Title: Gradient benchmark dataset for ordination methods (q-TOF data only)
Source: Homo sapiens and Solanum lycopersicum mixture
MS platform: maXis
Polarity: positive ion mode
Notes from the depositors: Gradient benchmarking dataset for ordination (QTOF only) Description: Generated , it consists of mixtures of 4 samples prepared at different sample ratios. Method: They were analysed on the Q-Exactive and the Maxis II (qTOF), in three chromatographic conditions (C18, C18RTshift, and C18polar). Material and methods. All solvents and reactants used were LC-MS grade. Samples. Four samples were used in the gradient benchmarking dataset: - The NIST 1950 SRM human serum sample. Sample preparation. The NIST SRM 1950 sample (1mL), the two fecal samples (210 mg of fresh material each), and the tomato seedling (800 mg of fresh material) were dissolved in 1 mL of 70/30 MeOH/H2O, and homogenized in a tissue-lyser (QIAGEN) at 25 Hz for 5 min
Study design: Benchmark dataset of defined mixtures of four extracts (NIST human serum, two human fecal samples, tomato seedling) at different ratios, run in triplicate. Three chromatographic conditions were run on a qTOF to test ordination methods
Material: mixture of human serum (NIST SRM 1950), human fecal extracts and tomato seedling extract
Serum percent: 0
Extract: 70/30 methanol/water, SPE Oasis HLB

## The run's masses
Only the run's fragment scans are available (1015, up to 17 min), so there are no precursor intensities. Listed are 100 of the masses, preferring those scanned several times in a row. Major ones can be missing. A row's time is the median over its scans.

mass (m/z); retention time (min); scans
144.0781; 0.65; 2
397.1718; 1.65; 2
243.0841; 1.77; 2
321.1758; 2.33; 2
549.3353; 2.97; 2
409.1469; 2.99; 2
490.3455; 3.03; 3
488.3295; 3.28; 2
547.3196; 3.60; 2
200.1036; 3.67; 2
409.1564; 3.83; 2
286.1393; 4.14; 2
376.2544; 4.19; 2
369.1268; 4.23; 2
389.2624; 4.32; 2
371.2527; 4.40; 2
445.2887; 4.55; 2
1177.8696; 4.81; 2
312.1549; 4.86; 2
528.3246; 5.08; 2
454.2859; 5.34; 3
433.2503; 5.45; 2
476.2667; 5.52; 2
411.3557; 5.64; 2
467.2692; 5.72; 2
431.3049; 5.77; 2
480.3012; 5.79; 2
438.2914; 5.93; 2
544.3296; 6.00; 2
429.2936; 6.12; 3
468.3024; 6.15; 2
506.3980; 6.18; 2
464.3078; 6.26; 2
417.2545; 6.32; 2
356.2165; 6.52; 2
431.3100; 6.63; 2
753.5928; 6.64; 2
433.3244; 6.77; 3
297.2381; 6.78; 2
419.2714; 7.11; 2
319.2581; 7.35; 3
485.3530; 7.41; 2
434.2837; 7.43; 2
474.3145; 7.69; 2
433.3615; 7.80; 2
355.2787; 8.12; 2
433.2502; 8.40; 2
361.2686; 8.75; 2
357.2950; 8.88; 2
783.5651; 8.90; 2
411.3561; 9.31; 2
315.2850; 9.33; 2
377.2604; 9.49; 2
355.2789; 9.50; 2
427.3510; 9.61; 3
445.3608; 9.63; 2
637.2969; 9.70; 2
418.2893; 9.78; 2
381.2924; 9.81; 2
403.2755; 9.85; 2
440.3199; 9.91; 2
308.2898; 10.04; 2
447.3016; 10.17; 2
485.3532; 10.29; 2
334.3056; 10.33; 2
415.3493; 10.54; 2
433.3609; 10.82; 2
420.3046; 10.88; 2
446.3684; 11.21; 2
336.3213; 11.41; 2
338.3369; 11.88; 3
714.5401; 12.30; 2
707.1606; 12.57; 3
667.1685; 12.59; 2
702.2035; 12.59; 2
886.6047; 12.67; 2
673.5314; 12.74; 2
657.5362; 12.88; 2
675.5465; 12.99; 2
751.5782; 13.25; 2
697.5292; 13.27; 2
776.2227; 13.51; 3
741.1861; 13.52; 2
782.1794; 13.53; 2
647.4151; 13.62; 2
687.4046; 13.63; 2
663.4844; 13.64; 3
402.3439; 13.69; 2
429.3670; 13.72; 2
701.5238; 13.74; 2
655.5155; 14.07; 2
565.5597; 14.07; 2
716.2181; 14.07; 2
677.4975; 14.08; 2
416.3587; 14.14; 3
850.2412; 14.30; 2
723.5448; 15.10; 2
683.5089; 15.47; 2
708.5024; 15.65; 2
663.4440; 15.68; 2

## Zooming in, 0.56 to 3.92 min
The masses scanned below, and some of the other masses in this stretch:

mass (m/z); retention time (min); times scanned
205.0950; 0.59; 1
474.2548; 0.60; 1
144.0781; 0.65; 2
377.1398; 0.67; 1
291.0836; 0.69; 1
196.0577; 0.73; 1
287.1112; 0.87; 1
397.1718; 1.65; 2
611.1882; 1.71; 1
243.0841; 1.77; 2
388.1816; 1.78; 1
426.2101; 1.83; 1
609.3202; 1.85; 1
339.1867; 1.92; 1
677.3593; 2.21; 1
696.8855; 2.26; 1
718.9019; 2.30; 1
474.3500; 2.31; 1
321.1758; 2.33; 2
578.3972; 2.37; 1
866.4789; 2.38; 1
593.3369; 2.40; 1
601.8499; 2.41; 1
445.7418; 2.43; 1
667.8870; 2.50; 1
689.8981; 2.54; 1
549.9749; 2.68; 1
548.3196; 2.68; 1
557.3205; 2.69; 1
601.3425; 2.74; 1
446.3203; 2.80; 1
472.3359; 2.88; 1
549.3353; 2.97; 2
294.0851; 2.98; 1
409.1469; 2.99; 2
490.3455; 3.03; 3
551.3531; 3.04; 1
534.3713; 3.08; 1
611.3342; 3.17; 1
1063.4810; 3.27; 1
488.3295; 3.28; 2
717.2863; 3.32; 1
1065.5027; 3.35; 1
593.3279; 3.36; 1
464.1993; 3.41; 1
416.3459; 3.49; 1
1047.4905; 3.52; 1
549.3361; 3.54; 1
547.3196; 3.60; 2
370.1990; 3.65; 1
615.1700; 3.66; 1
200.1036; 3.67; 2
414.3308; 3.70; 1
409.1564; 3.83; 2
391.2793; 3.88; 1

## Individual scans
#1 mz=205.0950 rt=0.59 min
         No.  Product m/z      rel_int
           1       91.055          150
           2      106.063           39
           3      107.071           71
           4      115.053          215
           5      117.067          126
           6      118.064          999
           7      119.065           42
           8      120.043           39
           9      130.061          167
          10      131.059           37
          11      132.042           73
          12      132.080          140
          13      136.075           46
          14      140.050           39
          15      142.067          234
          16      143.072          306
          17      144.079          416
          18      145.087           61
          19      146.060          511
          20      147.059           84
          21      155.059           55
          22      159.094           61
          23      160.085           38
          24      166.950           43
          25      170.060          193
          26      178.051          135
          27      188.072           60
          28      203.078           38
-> [M+H]+ of C11H12N2O2; best candidate, uncertain: Tryptophan, NC(Cc1c[nH]c2ccccc12)C(=O)O.
Ranked candidates for C11H12N2O2 [M+H]+: Tryptophan, NC(Cc1c[nH]c2ccccc12)C(=O)O (0.70); something else (0.30)
Peaks: m/z 188.072 C11H10NO2+ (NH3 lost); m/z 170.060 C11H8NO+ (H2O + NH3 lost); m/z 155.059 C10H7N2+; m/z 146.060 C9H8NO+ (C2H5NO lost); m/z 144.079 C10H10N+ (CH3NO2 lost); m/z 142.067 C10H8N+ (CH5NO2 lost); m/z 136.075 C8H10NO+ (C3H3NO lost); m/z 132.080 C9H10N+ (C2H3NO2 lost); m/z 118.064 C8H8N+ (C3H5NO2 lost); m/z 117.067 C4H9N2O2+ (C7H4 lost); m/z 115.053 C9H7+ (C2H6N2O2 lost); m/z 91.055 C7H7+

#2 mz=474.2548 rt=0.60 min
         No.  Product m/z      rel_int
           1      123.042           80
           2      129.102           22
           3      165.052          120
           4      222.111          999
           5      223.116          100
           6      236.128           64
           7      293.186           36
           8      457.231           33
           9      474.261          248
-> [M+H]+ of C25H35N3O6, probably Di-dihydrocaffeoyl spermidine, O=C(CCc1ccc(O)c(O)c1)NCCCCNCCCNC(=O)CCc1ccc(O)c(O)c1.
Ranked candidates for C25H35N3O6 [M+H]+: Di-dihydrocaffeoyl spermidine, O=C(CCc1ccc(O)c(O)c1)NCCCCNCCCNC(=O)CCc1ccc(O)c(O)c1 (0.79); NCCCCN(CCCNC(=O)CCc1ccc(O)c(O)c1)C(=O)CCc1ccc(O)c(O)c1 (0.06); NCCCNCCCCN(C(=O)CCc1ccc(O)c(O)c1)C(=O)CCc1ccc(O)c(O)c1 (0.03); NCCCN(CCCCNC(=O)CCc1ccc(O)c(O)c1)C(=O)CCc1ccc(O)c(O)c1 (0.03); something else (0.09)
Peaks: m/z 474.261 C25H36N3O6+ precursor; m/z 236.128 C13H18NO3+; m/z 222.111 C12H16NO3+; m/z 165.052 C4H9N2O5+

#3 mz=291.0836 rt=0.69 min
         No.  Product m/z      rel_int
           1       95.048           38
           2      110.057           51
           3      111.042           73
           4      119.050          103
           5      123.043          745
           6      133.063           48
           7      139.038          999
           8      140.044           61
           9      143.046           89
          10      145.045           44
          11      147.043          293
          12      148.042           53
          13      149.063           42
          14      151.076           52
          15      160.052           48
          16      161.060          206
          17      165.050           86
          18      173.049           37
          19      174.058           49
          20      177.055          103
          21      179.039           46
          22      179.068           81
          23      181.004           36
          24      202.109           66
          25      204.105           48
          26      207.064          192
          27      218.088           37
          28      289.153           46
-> [M+H]+ of C15H14O6, probably epicatechin, Oc1cc(O)c2c(c1)OC(c1ccc(O)c(O)c1)C(O)C2.
Ranked candidates for C15H14O6 [M+H]+: epicatechin, Oc1cc(O)c2c(c1)OC(c1ccc(O)c(O)c1)C(O)C2 (0.80); something else (0.20)
Peaks: m/z 207.064 C11H11O4+ (C4H4O2 lost); m/z 179.068 C10H11O3+; m/z 177.055 C10H9O3+; m/z 161.060 C10H9O2+; m/z 151.076 C9H11O2+; m/z 147.043 C9H7O2+; m/z 139.038 C7H7O3+; m/z 133.063 C9H9O+; m/z 123.043 C7H7O2+; m/z 119.050 C8H7O+; m/z 111.042 C6H7O2+

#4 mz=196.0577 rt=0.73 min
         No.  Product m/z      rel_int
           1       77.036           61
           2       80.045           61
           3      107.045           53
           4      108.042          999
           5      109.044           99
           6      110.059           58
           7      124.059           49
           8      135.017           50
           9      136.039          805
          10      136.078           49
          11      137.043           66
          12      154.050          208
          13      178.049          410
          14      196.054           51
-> The ion is C9H10NO4+. Class: Benzene and substituted derivatives.
Peaks: m/z 178.049 C9H8NO3+ (H2O lost); m/z 154.050 C7H8NO3+ (C2H2O lost); m/z 136.039 C7H6NO2+ (C2H4O2 lost); m/z 110.059 C6H8NO+ (C3H2O3 lost)

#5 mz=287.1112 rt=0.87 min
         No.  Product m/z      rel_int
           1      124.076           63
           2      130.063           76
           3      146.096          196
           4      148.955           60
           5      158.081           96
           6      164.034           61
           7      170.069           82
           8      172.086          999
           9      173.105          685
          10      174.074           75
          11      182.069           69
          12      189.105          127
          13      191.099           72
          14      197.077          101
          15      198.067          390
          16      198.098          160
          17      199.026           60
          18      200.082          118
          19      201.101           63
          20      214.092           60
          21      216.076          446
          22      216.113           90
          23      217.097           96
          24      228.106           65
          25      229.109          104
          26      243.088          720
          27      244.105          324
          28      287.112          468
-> [M+H]+ of C14H14N4O3, probably 10-(2-hydroxyethyl)-7,8-dimethylbenzo[g]pteridine-2,4-dione, Cc1cc2nc3c(=O)[nH]c(=O)nc-3n(CCO)c2cc1C.
Ranked candidates for C14H14N4O3 [M+H]+: 10-(2-hydroxyethyl)-7,8-dimethylbenzo[g]pteridine-2,4-dione, Cc1cc2nc3c(=O)[nH]c(=O)nc-3n(CCO)c2cc1C (0.75); something else (0.25)
Peaks: m/z 287.112 C14H15N4O3+ precursor; m/z 244.105 C13H14N3O2+ (HNCO lost); m/z 243.088 C12H11N4O2+ (C2H4O lost); m/z 229.109 C12H13N4O+ (C2H2O2 lost); m/z 217.097 C12H13N2O2+ (C2H2N2O lost); m/z 216.113 C12H14N3O+ (C2HNO2 lost); m/z 216.076 C11H10N3O2+ (C3H5NO lost); m/z 201.101 C12H13N2O+ (C2H2N2O2 lost); m/z 200.082 C11H10N3O+ (C3H5NO2 lost); m/z 198.067 C11H8N3O+ (C3H7NO2 lost); m/z 172.086 C10H10N3+; m/z 164.034 C8H6NO3+; m/z 146.096 C10H12N+; m/z 124.076 C7H10NO+

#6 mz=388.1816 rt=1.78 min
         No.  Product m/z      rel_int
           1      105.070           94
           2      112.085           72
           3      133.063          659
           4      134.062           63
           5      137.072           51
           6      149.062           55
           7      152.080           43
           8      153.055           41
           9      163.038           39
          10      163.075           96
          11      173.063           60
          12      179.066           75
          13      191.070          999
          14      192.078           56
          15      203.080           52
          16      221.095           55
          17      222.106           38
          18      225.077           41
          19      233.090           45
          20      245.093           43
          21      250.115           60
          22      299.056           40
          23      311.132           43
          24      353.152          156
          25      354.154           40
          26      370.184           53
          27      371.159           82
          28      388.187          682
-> Tentative composition C20H26N3O5+.
Peaks: m/z 388.187 C20H26N3O5+ precursor; m/z 371.159 C20H23N2O5+ (NH3 lost); m/z 353.152 C20H21N2O4+ (H2O + NH3 lost); m/z 245.093 C13H13N2O3+; m/z 233.090 C12H13N2O3+; m/z 225.077 C11H13O5+; m/z 221.095 C16H13O+; m/z 203.080 C11H11N2O2+; m/z 191.070 C11H11O3+; m/z 179.066 C5H11N2O5+; m/z 163.075 C10H11O2+; m/z 153.055 C8H9O3+; m/z 152.080 C7H10N3O+; m/z 137.072 C7H9N2O+; m/z 134.062 C8H8NO+; m/z 105.070 C8H9+

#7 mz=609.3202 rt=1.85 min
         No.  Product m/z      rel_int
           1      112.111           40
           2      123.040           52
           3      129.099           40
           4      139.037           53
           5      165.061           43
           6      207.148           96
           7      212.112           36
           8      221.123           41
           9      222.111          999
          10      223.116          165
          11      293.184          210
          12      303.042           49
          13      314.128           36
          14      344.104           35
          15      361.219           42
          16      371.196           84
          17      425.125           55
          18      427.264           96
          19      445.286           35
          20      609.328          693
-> C33H45N4O7+; most likely C33H44N4O7 as [M+H]+. No structure assigned.
Peaks: m/z 609.328 C33H45N4O7+ precursor; m/z 222.111 C12H16NO3+; m/z 221.123 C7H17N4O4+; m/z 207.148 C12H19N2O+; m/z 123.040 C2H7N2O4+

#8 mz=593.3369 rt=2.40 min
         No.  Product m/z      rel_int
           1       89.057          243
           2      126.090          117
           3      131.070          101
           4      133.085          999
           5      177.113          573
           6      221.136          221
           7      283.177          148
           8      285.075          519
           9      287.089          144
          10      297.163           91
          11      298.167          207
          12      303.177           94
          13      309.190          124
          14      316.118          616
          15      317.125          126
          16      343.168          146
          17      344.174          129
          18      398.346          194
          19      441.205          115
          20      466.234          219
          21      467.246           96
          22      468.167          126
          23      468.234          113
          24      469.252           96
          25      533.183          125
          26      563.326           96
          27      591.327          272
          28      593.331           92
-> C33H45N4O6+; most likely C33H44N4O6 as [M+H]+. No structure assigned. Class: Tetrapyrroles and derivatives. This scan alone may not settle the call.
Ranked candidates for C33H44N4O6 [M+H]+: CCC1=C(C)C(=O)NC1CC1=NC(=Cc2[nH]c(CC3NC(=O)C(CC)C3C)c(C)c2CCC(=O)O)C(CCC(=O)O)=C1C (in silico) (0.09); CCC=C(C)C(Cc1[nH]c(C=C2N=C(CC3NC(=O)C(C)=C3CC)C(C)=C2CCC(=O)O)c(CCC(=O)O)c1C)NC=O (0.03); something else (0.88)
Peaks: m/z 563.326 C32H43N4O5+ (CH2O lost); m/z 469.252 C30H33N2O3+; m/z 468.234 C27H34NO6+; m/z 467.246 C28H35O6+; m/z 441.205 C24H29N2O6+; m/z 344.174 C22H22N3O+; m/z 316.118 C17H18NO5+; m/z 309.190 C15H25N4O3+; m/z 297.163 C23H21+; m/z 283.177 C13H23N4O3+; m/z 131.070 C6H11O3+

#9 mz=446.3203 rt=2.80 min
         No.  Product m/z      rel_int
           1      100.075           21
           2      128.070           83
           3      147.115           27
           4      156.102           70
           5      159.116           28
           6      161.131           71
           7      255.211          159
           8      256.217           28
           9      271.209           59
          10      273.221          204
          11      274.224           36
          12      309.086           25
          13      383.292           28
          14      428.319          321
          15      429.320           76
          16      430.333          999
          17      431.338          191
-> The ion is C27H44NO4+.

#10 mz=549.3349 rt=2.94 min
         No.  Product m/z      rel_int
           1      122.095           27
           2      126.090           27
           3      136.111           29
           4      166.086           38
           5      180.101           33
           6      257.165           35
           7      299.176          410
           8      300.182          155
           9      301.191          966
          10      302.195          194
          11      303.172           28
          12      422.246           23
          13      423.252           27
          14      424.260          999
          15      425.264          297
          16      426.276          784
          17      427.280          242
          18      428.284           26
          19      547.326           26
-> Tentative composition C32H43N4O4+. What was isolated is the M+2 isotope of that ion.

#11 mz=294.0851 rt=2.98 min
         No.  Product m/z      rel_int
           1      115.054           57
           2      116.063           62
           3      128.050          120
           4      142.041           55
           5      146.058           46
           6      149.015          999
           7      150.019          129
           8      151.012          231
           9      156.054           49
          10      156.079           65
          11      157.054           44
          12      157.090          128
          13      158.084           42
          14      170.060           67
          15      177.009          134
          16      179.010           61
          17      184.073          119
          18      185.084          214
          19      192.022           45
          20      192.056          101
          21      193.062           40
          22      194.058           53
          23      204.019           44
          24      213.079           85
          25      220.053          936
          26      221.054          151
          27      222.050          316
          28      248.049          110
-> Tentative composition C15H17ClNO3+.
Peaks: m/z 248.049 C13H11ClNO2+ (C2H6O lost); m/z 220.053 C12H11ClNO+ (C3H6O2 lost); m/z 204.019 C11H7ClNO+ (C4H10O2 lost); m/z 192.056 C11H11ClN+; m/z 192.022 C10H7ClNO+; m/z 177.009 C10H6ClO+; m/z 156.079 C11H10N+; m/z 149.015 C9H6Cl+; m/z 142.041 C7H9ClN+; m/z 128.050 C9H6N+; m/z 115.054 C9H7+

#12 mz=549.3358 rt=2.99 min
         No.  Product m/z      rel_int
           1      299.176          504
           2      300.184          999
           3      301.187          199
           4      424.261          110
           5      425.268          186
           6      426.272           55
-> Tentative composition C32H43N4O4+. What was isolated is the M+2 isotope of that ion.

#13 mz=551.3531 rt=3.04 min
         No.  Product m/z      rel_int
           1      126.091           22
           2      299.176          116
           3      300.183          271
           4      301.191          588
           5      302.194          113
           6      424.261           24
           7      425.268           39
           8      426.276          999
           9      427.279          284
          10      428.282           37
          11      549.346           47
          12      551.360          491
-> Tentative composition C32H47N4O4+.
Peaks: m/z 551.360 C32H47N4O4+ precursor; m/z 301.191 C18H25N2O2+

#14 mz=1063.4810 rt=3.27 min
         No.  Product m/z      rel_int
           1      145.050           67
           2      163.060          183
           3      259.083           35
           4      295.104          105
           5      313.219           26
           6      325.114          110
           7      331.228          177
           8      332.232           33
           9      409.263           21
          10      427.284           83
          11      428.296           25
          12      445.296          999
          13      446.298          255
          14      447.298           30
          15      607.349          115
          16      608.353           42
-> C50H79O24+; most likely C50H78O24 as [M+H]+. No structure assigned.
Peaks: m/z 445.296 C27H41O5+; m/z 427.284 C27H39O4+; m/z 331.228 C21H31O3+; m/z 325.114 C12H21O10+; m/z 295.104 C11H19O9+; m/z 163.060 C6H11O5+; m/z 145.050 C6H9O4+

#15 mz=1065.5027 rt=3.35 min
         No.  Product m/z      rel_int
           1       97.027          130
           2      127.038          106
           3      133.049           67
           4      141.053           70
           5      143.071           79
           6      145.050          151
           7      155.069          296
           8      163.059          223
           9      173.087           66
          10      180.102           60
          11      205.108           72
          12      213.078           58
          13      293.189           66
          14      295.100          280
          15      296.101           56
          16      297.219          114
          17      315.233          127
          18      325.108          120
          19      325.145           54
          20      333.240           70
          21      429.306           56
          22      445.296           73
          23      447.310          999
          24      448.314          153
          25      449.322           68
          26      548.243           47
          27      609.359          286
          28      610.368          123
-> [M+H]+ of C50H80O24; a weak lead is CC1CCC2(OC1)OC1CC3C4CC(O)C5CC(OC6OC(CO)C(OC7OC(CO)C(O)C(OC8OCC(O)C(O)C8O)C7OC7OC(CO)C(O)C(O)C7O)C(O)C6O)CCC5(C)C4CC(=O)C3(C)C1C2C or something close to it.
Ranked candidates for C50H80O24 [M+H]+: CC1CCC2(OC1)OC1CC3C4CC(O)C5CC(OC6OC(CO)C(OC7OC(CO)C(O)C(OC8OCC(O)C(O)C8O)C7OC7OC(CO)C(O)C(O)C7O)C(O)C6O)CCC5(C)C4CC(=O)C3(C)C1C2C (0.34); CC1CCC2(OC1)OC1CC3C4CCC5CC(OC6OC(CO)C(OC7OC(CO)C(O)C(OC8OCC(O)C(O)C8O)C7OC7OC(CO)C(O)C(O)C7O)C(O)C6O)C(O)CC5(C)C4CC(=O)C3(C)C1C2C (0.23); CC1CCC2(OC1)OC1CC3C4CC(O)C5CC(OC6OC(CO)C(OC7OC(CO)C(OC8OCC(O)C(O)C8O)C(O)C7OC7OC(CO)C(O)C(O)C7O)C(O)C6O)CCC5(C)C4CC(=O)C3(C)C1C2C (0.10); CC1COC2(OC3CC4C5CCC6CC(OC7OC(CO)C(OC8OC(CO)C(O)C(OC9OCC(O)C(O)C9O)C8OC8OC(CO)C(O)C(O)C8O)C(O)C7O)CCC6(C)C5CC(=O)C4(C)C3C2C)C(O)C1 (0.04); CC1CCC2(OC1)OC1CC3C4CC(O)C5CC(OC6OC(CO)C(OC7OC(CO)C(O)C(OC8OCC(O)C(O)C8O)C7OC7OC(CO)C(O)C(O)C7O)C(O)C6O)C(=O)CC5(C)C4CCC3(C)C1C2C (0.03); something else (0.26)
Peaks: m/z 609.359 C33H53O10+; m/z 447.310 C27H43O5+; m/z 445.296 C27H41O5+; m/z 333.240 C21H33O3+; m/z 325.145 C20H21O4+; m/z 325.108 C19H17O5+; m/z 315.233 C21H31O2+; m/z 297.219 C21H29O+; m/z 295.100 C11H19O9+; m/z 293.189 C21H25O+; m/z 205.108 C9H17O5+; m/z 163.059 C6H11O5+; m/z 155.069 C8H11O3+; m/z 145.050 C6H9O4+; m/z 143.071 C7H11O3+; m/z 141.053 C7H9O3+; m/z 133.049 C5H9O4+; m/z 127.038 C6H7O3+; m/z 97.027 C5H5O2+

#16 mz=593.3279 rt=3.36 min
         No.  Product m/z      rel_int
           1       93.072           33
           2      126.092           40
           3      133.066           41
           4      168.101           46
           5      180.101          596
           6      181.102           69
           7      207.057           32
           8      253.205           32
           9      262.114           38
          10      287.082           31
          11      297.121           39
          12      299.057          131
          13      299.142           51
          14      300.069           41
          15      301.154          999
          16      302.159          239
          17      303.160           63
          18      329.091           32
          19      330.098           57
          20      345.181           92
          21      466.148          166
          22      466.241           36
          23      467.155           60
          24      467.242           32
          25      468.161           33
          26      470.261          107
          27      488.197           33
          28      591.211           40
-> Tentative composition C33H45N4O6+. This scan alone may not settle the call.
Peaks: m/z 470.261 C26H36N3O5+; m/z 330.098 C17H16NO6+; m/z 301.154 C17H21N2O3+; m/z 299.142 C22H19O+; m/z 180.101 C10H14NO2+; m/z 168.101 C9H14NO2+; m/z 133.066 C9H9O+

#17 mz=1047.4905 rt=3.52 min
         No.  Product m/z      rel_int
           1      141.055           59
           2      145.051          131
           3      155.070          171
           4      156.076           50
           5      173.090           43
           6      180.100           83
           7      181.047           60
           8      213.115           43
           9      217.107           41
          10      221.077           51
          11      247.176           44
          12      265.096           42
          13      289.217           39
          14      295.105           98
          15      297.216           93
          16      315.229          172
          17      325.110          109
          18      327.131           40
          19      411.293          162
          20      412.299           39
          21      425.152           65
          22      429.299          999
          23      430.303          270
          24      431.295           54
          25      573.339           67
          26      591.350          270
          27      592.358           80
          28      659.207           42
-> C50H79O23+; most likely C50H78O23 as [M+H]+. No structure assigned. This scan alone may not settle the call.
Peaks: m/z 659.207 C25H39O20+; m/z 591.350 C33H51O9+; m/z 429.299 C27H41O4+; m/z 315.229 C21H31O2+; m/z 295.105 C11H19O9+; m/z 217.107 C10H17O5+; m/z 155.070 C8H11O3+; m/z 145.051 C6H9O4+; m/z 141.055 C7H9O3+

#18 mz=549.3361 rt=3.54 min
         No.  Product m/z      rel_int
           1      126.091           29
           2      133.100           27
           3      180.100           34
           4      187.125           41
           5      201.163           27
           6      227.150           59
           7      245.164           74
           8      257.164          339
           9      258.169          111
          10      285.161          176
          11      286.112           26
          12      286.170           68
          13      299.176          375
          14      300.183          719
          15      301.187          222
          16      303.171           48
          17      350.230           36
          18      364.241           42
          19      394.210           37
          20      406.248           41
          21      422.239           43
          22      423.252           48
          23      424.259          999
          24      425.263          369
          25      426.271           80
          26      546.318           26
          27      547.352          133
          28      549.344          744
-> Tentative composition C32H43N4O4+. What was isolated is the M+2 isotope of that ion.

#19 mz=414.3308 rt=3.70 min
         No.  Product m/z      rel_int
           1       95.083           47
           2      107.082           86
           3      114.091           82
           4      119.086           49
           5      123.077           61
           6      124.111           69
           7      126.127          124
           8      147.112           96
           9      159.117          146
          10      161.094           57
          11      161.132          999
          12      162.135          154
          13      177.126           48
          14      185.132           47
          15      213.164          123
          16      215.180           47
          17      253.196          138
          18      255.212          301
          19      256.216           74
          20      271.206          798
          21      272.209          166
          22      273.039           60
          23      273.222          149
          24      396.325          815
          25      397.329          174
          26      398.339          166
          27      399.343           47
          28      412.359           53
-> Likely Solasodine, CC1CCC2(NC1)OC1CC3C4CC=C5CC(O)CCC5(C)C4CCC3(C)C1C2C or a close isomer (C27H43NO2, [M+H]+).
Ranked candidates for C27H43NO2 [M+H]+: Solasodine, CC1CCC2(NC1)OC1CC3C4CC=C5CC(O)CCC5(C)C4CCC3(C)C1C2C (0.29); CC1CCC2(NC1)OC1CC3C4CCC5CCC=C(O)C5(C)C4CCC3(C)C1C2C (0.06); something else (0.65)
Peaks: m/z 396.325 C27H42NO+ (H2O lost); m/z 273.222 C19H29O+; m/z 271.206 C19H27O+; m/z 255.212 C19H27+; m/z 253.196 C19H25+; m/z 215.180 C16H23+; m/z 213.164 C16H21+; m/z 185.132 C14H17+; m/z 177.126 C12H17O+; m/z 161.132 C12H17+; m/z 161.094 C11H13O+; m/z 159.117 C12H15+; m/z 126.127 C8H16N+; m/z 124.111 C8H14N+; m/z 119.086 C9H11+; m/z 114.091 C6H12NO+

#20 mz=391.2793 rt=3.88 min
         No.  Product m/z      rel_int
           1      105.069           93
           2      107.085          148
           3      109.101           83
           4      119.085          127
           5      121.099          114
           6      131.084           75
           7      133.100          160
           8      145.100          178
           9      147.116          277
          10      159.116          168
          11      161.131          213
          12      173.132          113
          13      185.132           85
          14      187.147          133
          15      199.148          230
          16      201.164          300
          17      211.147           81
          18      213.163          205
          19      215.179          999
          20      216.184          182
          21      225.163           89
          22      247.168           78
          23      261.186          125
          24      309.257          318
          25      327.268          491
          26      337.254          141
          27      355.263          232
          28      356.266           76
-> C24H39O4+; most likely C24H38O4 as [M+H]+. No structure assigned. Class: Steroids and steroid derivatives.
Peaks: m/z 355.263 C24H35O2+ (2 H2O lost); m/z 337.254 C24H33O+ (3 H2O lost); m/z 327.268 C23H35O+ (CH2O2 + H2O lost); m/z 309.257 C23H33+; m/z 261.186 C17H25O2+; m/z 247.168 C16H23O2+; m/z 215.179 C16H23+; m/z 213.163 C16H21+; m/z 211.147 C16H19+; m/z 201.164 C15H21+; m/z 199.148 C15H19+; m/z 187.147 C14H19+; m/z 185.132 C14H17+; m/z 173.132 C13H17+; m/z 161.131 C12H17+; m/z 159.116 C12H15+; m/z 147.116 C11H15+; m/z 145.100 C11H13+; m/z 133.100 C10H13+; m/z 131.084 C10H11+; m/z 121.099 C9H13+; m/z 119.085 C9H11+; m/z 109.101 C8H13+; m/z 107.085 C8H11+; m/z 105.069 C8H9+

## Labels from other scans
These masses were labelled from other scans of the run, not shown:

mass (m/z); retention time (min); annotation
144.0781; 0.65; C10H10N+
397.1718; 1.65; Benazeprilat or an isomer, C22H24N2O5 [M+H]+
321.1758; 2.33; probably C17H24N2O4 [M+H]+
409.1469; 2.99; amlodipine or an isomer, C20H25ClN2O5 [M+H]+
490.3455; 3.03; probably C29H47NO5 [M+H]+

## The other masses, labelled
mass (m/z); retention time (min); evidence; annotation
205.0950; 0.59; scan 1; tentatively Tryptophan, C11H12N2O2 [M+H]+
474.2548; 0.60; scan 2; likely Di-dihydrocaffeoyl spermidine, C25H35N3O6 [M+H]+
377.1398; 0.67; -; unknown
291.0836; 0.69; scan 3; likely epicatechin, C15H14O6 [M+H]+
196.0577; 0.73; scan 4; C9H10NO4+
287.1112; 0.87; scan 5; likely 10-(2-hydroxyethyl)-7,8-dimethylbenzo[g]pteridine-2,4-dione, C14H14N4O3 [M+H]+
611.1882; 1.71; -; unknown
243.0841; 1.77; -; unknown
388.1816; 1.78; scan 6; tentatively C20H26N3O5+
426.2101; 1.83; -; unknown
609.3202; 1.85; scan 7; probably C33H44N4O7 [M+H]+
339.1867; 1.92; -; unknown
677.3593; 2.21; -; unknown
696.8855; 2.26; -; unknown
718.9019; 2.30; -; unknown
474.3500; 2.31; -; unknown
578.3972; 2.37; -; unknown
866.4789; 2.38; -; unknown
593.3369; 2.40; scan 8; probably C33H44N4O6 [M+H]+
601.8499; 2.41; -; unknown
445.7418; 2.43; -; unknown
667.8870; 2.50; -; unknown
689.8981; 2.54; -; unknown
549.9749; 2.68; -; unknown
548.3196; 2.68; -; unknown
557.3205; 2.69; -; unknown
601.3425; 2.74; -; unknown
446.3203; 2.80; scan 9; probably C27H44NO4+
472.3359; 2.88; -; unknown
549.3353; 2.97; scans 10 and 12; perhaps an isotope peak of C32H43N4O4+
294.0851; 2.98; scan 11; tentatively C15H17ClNO3+
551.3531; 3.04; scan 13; tentatively C32H47N4O4+
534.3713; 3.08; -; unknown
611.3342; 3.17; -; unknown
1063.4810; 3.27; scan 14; probably C50H78O24 [M+H]+
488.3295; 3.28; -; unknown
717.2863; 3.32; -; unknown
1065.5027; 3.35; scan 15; tentatively CC1CCC2(OC1)OC1CC3C4CC(O)C5CC(OC6OC(CO)C(OC7OC(CO)C(O)C(OC8OCC(O)C(O)C8O)C7OC7OC(CO)C(O)C(O)C7O)C(O)C6O)CCC5(C)C4CC(=O)C3(C)C1C2C or an isomer, C50H80O24 [M+H]+
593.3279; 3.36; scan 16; tentatively C33H45N4O6+
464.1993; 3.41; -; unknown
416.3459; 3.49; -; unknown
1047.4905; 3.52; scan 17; probably C50H78O23 [M+H]+
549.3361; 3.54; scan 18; perhaps an isotope peak of C32H43N4O4+
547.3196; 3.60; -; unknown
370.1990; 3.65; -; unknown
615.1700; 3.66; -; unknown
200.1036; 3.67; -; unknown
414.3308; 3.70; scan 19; likely Solasodine or an isomer, C27H43NO2 [M+H]+
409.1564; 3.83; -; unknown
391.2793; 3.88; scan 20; probably C24H38O4 [M+H]+